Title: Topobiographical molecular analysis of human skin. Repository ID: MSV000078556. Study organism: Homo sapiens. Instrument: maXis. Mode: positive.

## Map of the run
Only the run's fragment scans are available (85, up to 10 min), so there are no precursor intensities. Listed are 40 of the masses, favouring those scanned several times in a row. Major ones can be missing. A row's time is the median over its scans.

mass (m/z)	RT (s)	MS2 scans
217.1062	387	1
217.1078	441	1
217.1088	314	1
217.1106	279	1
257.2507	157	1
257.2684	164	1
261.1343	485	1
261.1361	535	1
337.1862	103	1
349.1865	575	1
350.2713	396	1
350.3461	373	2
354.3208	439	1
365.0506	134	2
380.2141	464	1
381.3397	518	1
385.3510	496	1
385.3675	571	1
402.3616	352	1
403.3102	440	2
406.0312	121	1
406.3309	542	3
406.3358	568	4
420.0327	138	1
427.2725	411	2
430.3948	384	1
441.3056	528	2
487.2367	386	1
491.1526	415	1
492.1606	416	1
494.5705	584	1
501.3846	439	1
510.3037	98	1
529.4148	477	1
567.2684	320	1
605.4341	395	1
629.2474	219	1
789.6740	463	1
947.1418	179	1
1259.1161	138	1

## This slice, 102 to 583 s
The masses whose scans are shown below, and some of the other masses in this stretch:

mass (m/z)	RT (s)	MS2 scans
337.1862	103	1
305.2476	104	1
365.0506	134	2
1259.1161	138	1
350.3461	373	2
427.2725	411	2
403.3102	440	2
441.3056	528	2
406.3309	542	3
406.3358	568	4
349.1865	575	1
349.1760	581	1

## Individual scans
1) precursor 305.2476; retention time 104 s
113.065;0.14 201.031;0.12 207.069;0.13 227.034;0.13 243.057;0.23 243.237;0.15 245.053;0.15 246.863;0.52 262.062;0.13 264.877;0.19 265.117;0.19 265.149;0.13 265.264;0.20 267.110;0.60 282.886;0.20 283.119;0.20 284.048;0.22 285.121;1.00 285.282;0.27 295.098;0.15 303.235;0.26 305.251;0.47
Tentative composition C18H34NaO2+. Another ion of the same compound would help confirm this. Some main peaks are unassigned, so the spectrum may be mixed.

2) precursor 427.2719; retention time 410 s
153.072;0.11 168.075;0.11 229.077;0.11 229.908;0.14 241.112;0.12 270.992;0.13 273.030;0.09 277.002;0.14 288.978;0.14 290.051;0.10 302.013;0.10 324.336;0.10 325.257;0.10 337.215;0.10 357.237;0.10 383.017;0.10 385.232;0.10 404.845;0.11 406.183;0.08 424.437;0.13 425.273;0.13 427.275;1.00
Tentative composition C20H43O7S+. Another ion of the same compound would help confirm this.

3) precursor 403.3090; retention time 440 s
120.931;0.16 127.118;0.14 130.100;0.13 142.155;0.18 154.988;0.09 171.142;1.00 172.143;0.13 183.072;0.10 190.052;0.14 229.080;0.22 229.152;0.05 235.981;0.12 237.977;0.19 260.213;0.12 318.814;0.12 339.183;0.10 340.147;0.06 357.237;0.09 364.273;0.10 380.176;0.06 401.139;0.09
The ion is C22H43O6+. This scan alone may not settle the call. Some main peaks are unassigned, so the spectrum may be mixed.

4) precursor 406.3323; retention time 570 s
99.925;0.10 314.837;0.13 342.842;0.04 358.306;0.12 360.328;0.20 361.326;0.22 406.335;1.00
Tentative composition C25H44NO3+. This scan alone may not settle the call.

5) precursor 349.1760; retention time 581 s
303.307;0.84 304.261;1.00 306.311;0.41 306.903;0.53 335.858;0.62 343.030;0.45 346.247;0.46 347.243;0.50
Tentative composition C18H25N2O5+. Another ion of the same compound would help confirm this.

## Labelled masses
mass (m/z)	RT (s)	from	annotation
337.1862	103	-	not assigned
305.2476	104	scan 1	tentatively C18H34NaO2+ (the spectrum may be mixed)
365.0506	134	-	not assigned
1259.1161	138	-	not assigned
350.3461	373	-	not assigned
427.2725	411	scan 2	tentatively C20H43O7S+
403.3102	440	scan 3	probably C22H43O6+ (the spectrum may be mixed)
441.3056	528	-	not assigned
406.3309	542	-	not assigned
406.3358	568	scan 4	tentatively C25H44NO3+
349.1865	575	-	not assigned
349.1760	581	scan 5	tentatively C18H25N2O5+